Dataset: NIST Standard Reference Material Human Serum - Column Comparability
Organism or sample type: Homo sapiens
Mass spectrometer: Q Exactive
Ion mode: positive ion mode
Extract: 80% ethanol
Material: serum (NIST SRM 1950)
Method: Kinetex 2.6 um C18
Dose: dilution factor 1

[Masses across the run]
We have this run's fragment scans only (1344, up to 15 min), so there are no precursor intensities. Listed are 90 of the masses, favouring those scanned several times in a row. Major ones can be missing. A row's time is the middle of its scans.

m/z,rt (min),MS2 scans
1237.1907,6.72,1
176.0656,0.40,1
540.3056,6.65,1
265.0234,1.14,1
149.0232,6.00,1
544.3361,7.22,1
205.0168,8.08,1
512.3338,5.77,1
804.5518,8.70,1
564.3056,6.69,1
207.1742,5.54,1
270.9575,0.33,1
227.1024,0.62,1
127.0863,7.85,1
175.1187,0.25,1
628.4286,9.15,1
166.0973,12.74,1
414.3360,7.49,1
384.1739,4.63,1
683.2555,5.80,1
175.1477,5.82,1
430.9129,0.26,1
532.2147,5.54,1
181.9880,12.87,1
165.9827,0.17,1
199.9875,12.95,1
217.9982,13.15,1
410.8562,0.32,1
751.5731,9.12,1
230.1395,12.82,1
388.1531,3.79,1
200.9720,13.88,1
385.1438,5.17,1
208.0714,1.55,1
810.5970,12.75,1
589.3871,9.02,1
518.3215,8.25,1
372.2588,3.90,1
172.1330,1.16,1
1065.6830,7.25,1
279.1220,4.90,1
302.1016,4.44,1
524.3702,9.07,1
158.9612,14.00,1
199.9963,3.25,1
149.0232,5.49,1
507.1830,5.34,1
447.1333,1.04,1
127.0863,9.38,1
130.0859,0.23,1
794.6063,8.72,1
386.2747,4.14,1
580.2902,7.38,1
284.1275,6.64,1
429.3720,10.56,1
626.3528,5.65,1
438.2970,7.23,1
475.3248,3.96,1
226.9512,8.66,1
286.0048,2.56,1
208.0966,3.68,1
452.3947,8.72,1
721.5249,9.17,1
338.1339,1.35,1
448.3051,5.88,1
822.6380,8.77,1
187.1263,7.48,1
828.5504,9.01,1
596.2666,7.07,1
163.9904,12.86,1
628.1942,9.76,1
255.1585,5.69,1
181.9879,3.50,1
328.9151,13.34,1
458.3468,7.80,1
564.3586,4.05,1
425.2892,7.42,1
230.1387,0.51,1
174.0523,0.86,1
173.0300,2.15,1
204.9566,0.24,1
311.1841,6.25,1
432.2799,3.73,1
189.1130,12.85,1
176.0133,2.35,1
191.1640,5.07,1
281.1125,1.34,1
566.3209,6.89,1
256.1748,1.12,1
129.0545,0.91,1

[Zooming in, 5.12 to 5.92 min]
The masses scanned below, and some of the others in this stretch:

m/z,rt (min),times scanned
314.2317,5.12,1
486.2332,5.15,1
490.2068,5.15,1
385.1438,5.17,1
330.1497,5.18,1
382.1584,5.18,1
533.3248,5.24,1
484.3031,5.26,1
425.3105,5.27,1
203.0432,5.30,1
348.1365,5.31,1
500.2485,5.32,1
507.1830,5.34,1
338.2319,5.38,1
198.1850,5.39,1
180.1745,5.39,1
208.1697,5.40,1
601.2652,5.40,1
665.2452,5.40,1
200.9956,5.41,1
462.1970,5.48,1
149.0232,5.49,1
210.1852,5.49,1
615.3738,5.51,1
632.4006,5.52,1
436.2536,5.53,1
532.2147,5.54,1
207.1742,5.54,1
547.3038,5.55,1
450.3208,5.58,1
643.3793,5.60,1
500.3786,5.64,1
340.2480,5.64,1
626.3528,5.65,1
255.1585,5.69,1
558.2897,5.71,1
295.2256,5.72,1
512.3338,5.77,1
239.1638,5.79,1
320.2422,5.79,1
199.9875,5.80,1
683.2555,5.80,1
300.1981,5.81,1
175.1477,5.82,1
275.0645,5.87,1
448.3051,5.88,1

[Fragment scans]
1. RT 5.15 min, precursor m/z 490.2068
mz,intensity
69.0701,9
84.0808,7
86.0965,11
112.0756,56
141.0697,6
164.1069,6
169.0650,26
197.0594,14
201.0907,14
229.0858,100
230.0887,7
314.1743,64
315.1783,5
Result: Tentative composition C25H32NO9+. Confidence 0.89. Likely class: Organooxygen compounds.
Peak formulas, by exact mass: 314.1743 = C19H24NO3+ | 229.0858 = C14H13O3+ | 201.0907 = C13H13O2+ | 197.0594 = C13H9O2+ | 169.0650 = C12H9O+ | 164.1069 = C10H14NO+ | 141.0697 = C11H9+ | 112.0756 = C6H10NO+ | 86.0965 = C5H12N+ | 84.0808 = C5H10N+ | 69.0701 = C5H9+

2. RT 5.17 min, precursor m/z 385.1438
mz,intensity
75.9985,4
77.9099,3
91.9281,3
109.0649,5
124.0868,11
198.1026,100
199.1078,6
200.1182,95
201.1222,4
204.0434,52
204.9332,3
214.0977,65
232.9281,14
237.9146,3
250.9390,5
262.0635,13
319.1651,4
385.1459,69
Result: Ion C18H21N6O2S+, likely [M+H]+ of C18H20N6O2S; structure open. Confidence 0.99. Likely class: Benzene and substituted derivatives.
Peak formulas, by exact mass: 385.1459 = precursor | 319.1651 = C18H19N6+ loss of H2O2S | 262.0635 = C12H12N3O2S+ | 214.0977 = C12H12N3O+ | 200.1182 = C12H14N3+ | 124.0868 = C6H10N3+ | 109.0649 = C7H9O+
Ranked candidates for C18H20N6O2S [M+H]+: Cc1cc(C)nc(Nc2ccc(S(=O)(=O)Nc3nc(C)cc(C)n3)cc2)n1 (in silico) 23% | other 77%

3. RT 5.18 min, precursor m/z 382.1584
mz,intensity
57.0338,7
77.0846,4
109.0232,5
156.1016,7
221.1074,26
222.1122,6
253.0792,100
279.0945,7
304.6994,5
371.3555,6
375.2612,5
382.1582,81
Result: Ion C21H24N3O2S+, likely [M+H]+ of C21H23N3O2S; structure open. Confidence 0.95. Likely class: Benzothiazepines.
Peak formulas, by exact mass: 382.1582 = precursor | 279.0945 = C17H15N2S+ | 253.0792 = C15H13N2S+ | 221.1074 = C15H13N2+ | 156.1016 = C8H14NO2+ | 57.0338 = C3H5O+

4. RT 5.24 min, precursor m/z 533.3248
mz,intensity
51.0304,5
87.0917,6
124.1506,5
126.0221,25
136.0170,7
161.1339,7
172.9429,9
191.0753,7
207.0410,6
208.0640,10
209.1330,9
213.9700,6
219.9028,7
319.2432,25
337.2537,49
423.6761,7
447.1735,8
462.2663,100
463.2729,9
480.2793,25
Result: Likely Taurocholic acid, CC(CCC(=O)NCCS(=O)(=O)O)C1CCC2C3C(O)CC4CC(O)CCC4(C)C3CC(O)C12C or a close isomer (C26H45NO7S, [M+NH4]+). Confidence 0.86. Likely class: Steroids and steroid derivatives.
Peak formulas, by exact mass: 480.2793 = C26H42NO5S+ loss of 2 H2O + NH3 | 463.2729 = C23H43O7S+ loss of C3H6N2 | 462.2663 = C26H40NO4S+ | 209.1330 = C16H17+ | 208.0640 = C7H14NO4S+ | 126.0221 = C2H8NO3S+ | 87.0917 = C4H11N2+
Ranked candidates for C26H45NO7S [M+NH4]+: Taurocholic acid, CC(CCC(=O)NCCS(=O)(=O)O)C1CCC2C3C(O)CC4CC(O)CCC4(C)C3CC(O)C12C 31% | CC(CCC(=O)NCCS(=O)(=O)O)C1CCC2C3(O)CCC4CC(O)CCC4(C)C3CC(O)C12C 8% | taurohyocholic acid, CC(CCC(=O)NCCS(=O)(=O)O)C1CCC2C3C(O)C(O)C4CC(O)CCC4(C)C3CCC12C 8% | CC(CCC(=O)NCCS(=O)(=O)O)C1CCC2C3CC(O)C4CC(O)CCC4(C)C3CC(O)C12C 5% | CC(CCC(=O)NCCS(=O)(=O)O)C1CCC2C3C(O)CC4(O)CC(O)CCC4(C)C3CCC12C 4% | other 44%

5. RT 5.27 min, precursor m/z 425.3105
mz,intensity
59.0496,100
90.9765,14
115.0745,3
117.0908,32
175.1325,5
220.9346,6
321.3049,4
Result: C21H44O8, seen as [M+H]+; assigned to PPG (7), CC(O)COC(C)COC(C)COC(C)COC(C)COC(C)COC(C)CO. Confidence 0.95. Likely class: Organooxygen compounds.
Peak formulas, by exact mass: 175.1325 = C9H19O3+ | 117.0908 = C6H13O2+ | 59.0496 = C3H7O+
Ranked candidates for C21H44O8 [M+H]+: PPG (7), CC(O)COC(C)COC(C)COC(C)COC(C)COC(C)COC(C)CO 95% | other 5%

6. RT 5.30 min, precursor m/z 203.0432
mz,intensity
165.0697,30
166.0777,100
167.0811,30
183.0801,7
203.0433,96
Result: Tentative composition C13H10Cl+. What was isolated is the M+2 isotope of that ion. Confidence 0.58.

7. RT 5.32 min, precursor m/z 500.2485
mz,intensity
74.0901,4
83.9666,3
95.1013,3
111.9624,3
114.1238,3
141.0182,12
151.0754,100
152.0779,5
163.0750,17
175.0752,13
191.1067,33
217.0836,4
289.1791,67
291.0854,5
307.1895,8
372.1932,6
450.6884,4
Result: Ion C24H38NO10+, likely [M+NH4]+ of C24H34O10; structure open. Confidence 0.96.
Peak formulas, by exact mass: 307.1895 = C18H27O4+ | 289.1791 = C18H25O3+ | 191.1067 = C12H15O2+ | 175.0752 = C11H11O2+ | 163.0750 = C10H11O2+ | 151.0754 = C9H11O2+ | 141.0182 = C6H5O4+

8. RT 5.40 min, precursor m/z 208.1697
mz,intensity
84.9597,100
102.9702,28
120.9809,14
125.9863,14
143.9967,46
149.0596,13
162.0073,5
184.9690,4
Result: Tentative composition C13H22NO+. Another ion of the same compound would help confirm this. Much of the strong signal is not assigned to this ion.

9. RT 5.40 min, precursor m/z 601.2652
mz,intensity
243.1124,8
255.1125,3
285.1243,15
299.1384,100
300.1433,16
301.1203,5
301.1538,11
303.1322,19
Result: Ion formula C33H37N4O7+; adduct and structure open. Confidence 0.95. Likely class: Tetrapyrroles and derivatives.
Peak formulas, by exact mass: 301.1538 = C17H21N2O3+ | 299.1384 = C17H19N2O3+ | 285.1243 = C16H17N2O3+ | 243.1124 = C14H15N2O2+

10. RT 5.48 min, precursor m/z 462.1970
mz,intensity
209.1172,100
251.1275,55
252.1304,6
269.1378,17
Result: Ion C20H32NO11+, likely [M+NH4]+ of C20H28O11; structure open. Confidence 0.99.
Peak formulas, by exact mass: 269.1378 = C14H21O5+ | 251.1275 = C14H19O4+ | 209.1172 = C12H17O3+

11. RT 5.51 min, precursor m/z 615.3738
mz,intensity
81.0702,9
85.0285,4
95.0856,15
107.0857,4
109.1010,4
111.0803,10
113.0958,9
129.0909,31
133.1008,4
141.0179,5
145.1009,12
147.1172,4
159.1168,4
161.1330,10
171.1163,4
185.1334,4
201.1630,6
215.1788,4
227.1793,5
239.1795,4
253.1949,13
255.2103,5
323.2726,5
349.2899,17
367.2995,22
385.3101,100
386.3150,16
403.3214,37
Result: Ion C32H55O11+, likely [M+H]+ of C32H54O11; structure open. Confidence 0.92. Likely class: Steroids and steroid derivatives.
Peak formulas, by exact mass: 403.3214 = C26H43O3+ | 385.3101 = C26H41O2+ | 323.2726 = C24H35+ | 255.2103 = C19H27+ | 253.1949 = C19H25+ | 227.1793 = C17H23+ | 215.1788 = C16H23+ | 201.1630 = C15H21+ | 161.1330 = C12H17+ | 159.1168 = C12H15+ | 145.1009 = C11H13+ | 141.0179 = C6H5O4+ | 133.1008 = C10H13+ | 129.0909 = C7H13O2+ | 113.0958 = C7H13O+ | 111.0803 = C7H11O+ | 109.1010 = C8H13+ | 95.0856 = C7H11+ | 85.0285 = C4H5O2+ | 81.0702 = C6H9+

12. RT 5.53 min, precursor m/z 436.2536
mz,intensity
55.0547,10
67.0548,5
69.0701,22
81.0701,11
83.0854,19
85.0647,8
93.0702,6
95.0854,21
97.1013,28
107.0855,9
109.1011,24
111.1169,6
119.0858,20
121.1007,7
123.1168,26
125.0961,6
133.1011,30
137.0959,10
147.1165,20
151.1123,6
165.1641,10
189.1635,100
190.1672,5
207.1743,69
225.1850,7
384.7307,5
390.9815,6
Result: Ion C20H38NO9+, likely [M+NH4]+ of C20H34O9; structure open. Confidence 0.93.
Peak formulas, by exact mass: 225.1850 = C14H25O2+ | 207.1743 = C14H23O+ | 189.1635 = C14H21+ | 165.1641 = C12H21+ | 151.1123 = C10H15O+ | 147.1165 = C11H15+ | 137.0959 = C9H13O+ | 133.1011 = C10H13+ | 125.0961 = C8H13O+ | 123.1168 = C9H15+ | 121.1007 = C9H13+ | 119.0858 = C9H11+ | 111.1169 = C8H15+ | 109.1011 = C8H13+ | 107.0855 = C8H11+ | 97.1013 = C7H13+ | 95.0854 = C7H11+ | 93.0702 = C7H9+ | 85.0647 = C5H9O+ | 83.0854 = C6H11+ | 81.0701 = C6H9+ | 69.0701 = C5H9+ | 67.0548 = C5H7+ | 55.0547 = C4H7+

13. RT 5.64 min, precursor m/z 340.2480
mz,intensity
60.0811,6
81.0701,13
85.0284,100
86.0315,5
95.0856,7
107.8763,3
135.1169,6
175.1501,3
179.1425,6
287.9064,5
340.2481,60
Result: Ion formula C19H34NO4+; adduct and structure open. Confidence 1.00. Likely class: Fatty Acyls.
Peak formulas, by exact mass: 340.2481 = precursor | 179.1425 = C12H19O+ | 135.1169 = C10H15+ | 95.0856 = C7H11+ | 85.0284 = C4H5O2+ | 81.0701 = C6H9+ | 60.0811 = C3H10N+

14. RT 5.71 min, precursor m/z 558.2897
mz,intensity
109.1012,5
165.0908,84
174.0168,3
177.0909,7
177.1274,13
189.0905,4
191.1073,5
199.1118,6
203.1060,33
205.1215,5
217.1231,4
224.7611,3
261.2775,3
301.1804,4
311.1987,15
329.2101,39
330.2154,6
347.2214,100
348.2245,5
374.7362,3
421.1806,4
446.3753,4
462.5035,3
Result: Ion C27H44NO11+, likely [M+NH4]+ of C27H40O11; structure open. Confidence 0.95.
Peak formulas, by exact mass: 347.2214 = C21H31O4+ | 329.2101 = C21H29O3+ | 301.1804 = C19H25O3+ | 217.1231 = C14H17O2+ | 205.1215 = C13H17O2+ | 203.1060 = C13H15O2+ | 199.1118 = C14H15O+ | 191.1073 = C12H15O2+ | 177.1274 = C12H17O+ | 177.0909 = C11H13O2+ | 165.0908 = C10H13O2+ | 109.1012 = C8H13+

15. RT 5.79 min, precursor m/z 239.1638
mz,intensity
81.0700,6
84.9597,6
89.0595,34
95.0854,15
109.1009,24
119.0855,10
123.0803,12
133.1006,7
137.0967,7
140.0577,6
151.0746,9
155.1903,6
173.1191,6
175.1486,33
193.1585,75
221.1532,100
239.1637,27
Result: Ion C14H23O3+, likely [M+H]+ of C14H22O3; structure open. Confidence 0.97.
Peak formulas, by exact mass: 239.1637 = precursor | 221.1532 = C14H21O2+ loss of H2O | 193.1585 = C13H21O+ loss of CH2O2 | 175.1486 = C13H19+ loss of CH2O2 + H2O | 151.0746 = C9H11O2+ loss of C5H12O | 137.0967 = C9H13O+ | 133.1006 = C10H13+ | 123.0803 = C8H11O+ | 119.0855 = C9H11+ | 109.1009 = C8H13+ | 95.0854 = C7H11+ | 81.0700 = C6H9+
Ranked candidates for C14H22O3 [M+H]+: 3,4-Dimethyl-5-pentyl-2-furanpropanoic acid, CCCCCc1oc(CCC(=O)O)c(C)c1C 24% | other 76%

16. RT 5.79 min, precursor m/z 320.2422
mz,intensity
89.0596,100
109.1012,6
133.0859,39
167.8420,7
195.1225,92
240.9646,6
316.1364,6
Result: Ion C16H34NO5+, likely [M+NH4]+ of C16H30O5; structure open. Confidence 0.86.
Peak formulas, by exact mass: 195.1225 = C8H19O5+ | 133.0859 = C6H13O3+ | 109.1012 = C8H13+ | 89.0596 = C4H9O2+
Ranked candidates for C16H30O5 [M+NH4]+: 2-[2-[2-(2-octa-2,7-dienoxyethoxy)ethoxy]ethoxy]ethanol, C=CCCCC=CCOCCOCCOCCOCCO 18% | OCCOCCOCCOCCOC1CCC=CCCC1 (in silico) 4% | other 78%

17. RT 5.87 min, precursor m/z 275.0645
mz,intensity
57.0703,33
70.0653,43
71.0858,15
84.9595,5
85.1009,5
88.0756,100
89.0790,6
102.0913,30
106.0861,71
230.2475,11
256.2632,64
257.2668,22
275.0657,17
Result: Low-mass fragments fit 106.0861 C4H12NO2+, 88.0756 C4H10NO+, 71.0858 C5H11+, 70.0653 C4H8N+, 57.0703 C4H9+.

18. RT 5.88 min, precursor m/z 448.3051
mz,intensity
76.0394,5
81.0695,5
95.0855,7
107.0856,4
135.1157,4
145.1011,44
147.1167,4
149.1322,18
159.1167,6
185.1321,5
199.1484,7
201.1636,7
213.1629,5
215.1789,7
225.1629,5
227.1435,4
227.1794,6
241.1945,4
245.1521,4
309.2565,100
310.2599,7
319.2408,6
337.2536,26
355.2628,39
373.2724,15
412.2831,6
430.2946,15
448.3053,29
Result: Ion formula C26H42NO5+; adduct and structure open. Confidence 1.00. Likely class: Steroids and steroid derivatives.
Peak formulas, by exact mass: 448.3053 = precursor | 430.2946 = C26H40NO4+ loss of H2O | 412.2831 = C26H38NO3+ loss of 2 H2O | 373.2724 = C24H37O3+ loss of C2H5NO2 | 355.2628 = C24H35O2+ loss of C2H7NO3 | 337.2536 = C24H33O+ | 319.2408 = C24H31+ | 309.2565 = C23H33+ | 227.1794 = C17H23+ | 227.1435 = C16H19O+ | 225.1629 = C17H21+ | 215.1789 = C16H23+ | 213.1629 = C16H21+ | 201.1636 = C15H21+ | 199.1484 = C15H19+ | 185.1321 = C14H17+ | 159.1167 = C12H15+ | 149.1322 = C11H17+ | 145.1011 = C11H13+ | 95.0855 = C7H11+ | 81.0695 = C6H9+ | 76.0394 = C2H6NO2+

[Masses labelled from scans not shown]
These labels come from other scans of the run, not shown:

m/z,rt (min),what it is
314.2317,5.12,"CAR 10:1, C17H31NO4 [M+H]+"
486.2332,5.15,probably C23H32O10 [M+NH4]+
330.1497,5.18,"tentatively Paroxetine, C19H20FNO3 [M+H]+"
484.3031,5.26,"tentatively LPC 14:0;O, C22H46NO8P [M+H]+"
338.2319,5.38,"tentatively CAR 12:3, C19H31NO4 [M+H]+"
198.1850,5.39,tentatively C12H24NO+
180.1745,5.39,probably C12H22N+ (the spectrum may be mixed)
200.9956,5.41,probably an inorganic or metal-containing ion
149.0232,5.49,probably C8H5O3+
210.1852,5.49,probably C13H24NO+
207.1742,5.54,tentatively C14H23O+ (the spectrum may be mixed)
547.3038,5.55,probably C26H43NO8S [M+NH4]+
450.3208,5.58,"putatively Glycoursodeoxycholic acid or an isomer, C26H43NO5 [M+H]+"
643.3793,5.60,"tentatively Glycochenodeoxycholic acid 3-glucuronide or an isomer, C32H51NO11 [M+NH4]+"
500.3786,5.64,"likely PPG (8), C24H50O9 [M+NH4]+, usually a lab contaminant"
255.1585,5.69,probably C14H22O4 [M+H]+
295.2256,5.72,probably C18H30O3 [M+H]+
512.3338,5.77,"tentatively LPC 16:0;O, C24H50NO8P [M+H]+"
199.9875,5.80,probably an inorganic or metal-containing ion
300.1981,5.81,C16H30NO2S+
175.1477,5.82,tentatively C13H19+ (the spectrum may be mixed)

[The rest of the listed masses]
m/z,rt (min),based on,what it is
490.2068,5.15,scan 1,tentatively C25H32NO9+
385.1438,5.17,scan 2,probably C18H20N6O2S [M+H]+
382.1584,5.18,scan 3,probably C21H23N3O2S [M+H]+
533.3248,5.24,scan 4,"likely Taurocholic acid or an isomer, C26H45NO7S [M+NH4]+"
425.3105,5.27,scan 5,"PPG (7), C21H44O8 [M+H]+, usually a lab contaminant"
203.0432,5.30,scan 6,perhaps an isotope peak of C13H10Cl+
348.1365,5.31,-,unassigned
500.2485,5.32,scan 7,probably C24H34O10 [M+NH4]+
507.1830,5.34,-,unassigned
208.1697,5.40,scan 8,tentatively C13H22NO+ (the spectrum may be mixed)
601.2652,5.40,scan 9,C33H37N4O7+
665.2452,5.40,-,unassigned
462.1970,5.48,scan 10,probably C20H28O11 [M+NH4]+
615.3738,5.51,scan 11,probably C32H54O11 [M+H]+
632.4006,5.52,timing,probably [M+NH4]+ of the molecule that gives 615.3738 (C32H54O11)
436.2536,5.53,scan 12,probably C20H34O9 [M+NH4]+
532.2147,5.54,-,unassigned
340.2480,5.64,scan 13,C19H34NO4+
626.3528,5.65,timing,probably [M+H]+ of the molecule that gives 643.3793 (tentatively Glycochenodeoxycholic acid 3-glucuronide or an isomer)
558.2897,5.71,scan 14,probably C27H40O11 [M+NH4]+
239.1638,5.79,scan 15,probably C14H22O3 [M+H]+
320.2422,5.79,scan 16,probably C16H30O5 [M+NH4]+
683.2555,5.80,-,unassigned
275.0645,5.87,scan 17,unassigned
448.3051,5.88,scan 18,C26H42NO5+

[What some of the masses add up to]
- At 5.51 min, 2 masses probably come from one molecule, C32H54O11: 615.3738 [M+H]+ and 632.4006 [M+NH4]+.
- At 5.60 min, 2 masses probably come from one molecule, tentatively Glycochenodeoxycholic acid 3-glucuronide or an isomer (C32H51NO11): 643.3793 [M+NH4]+ and 626.3528 [M+H]+.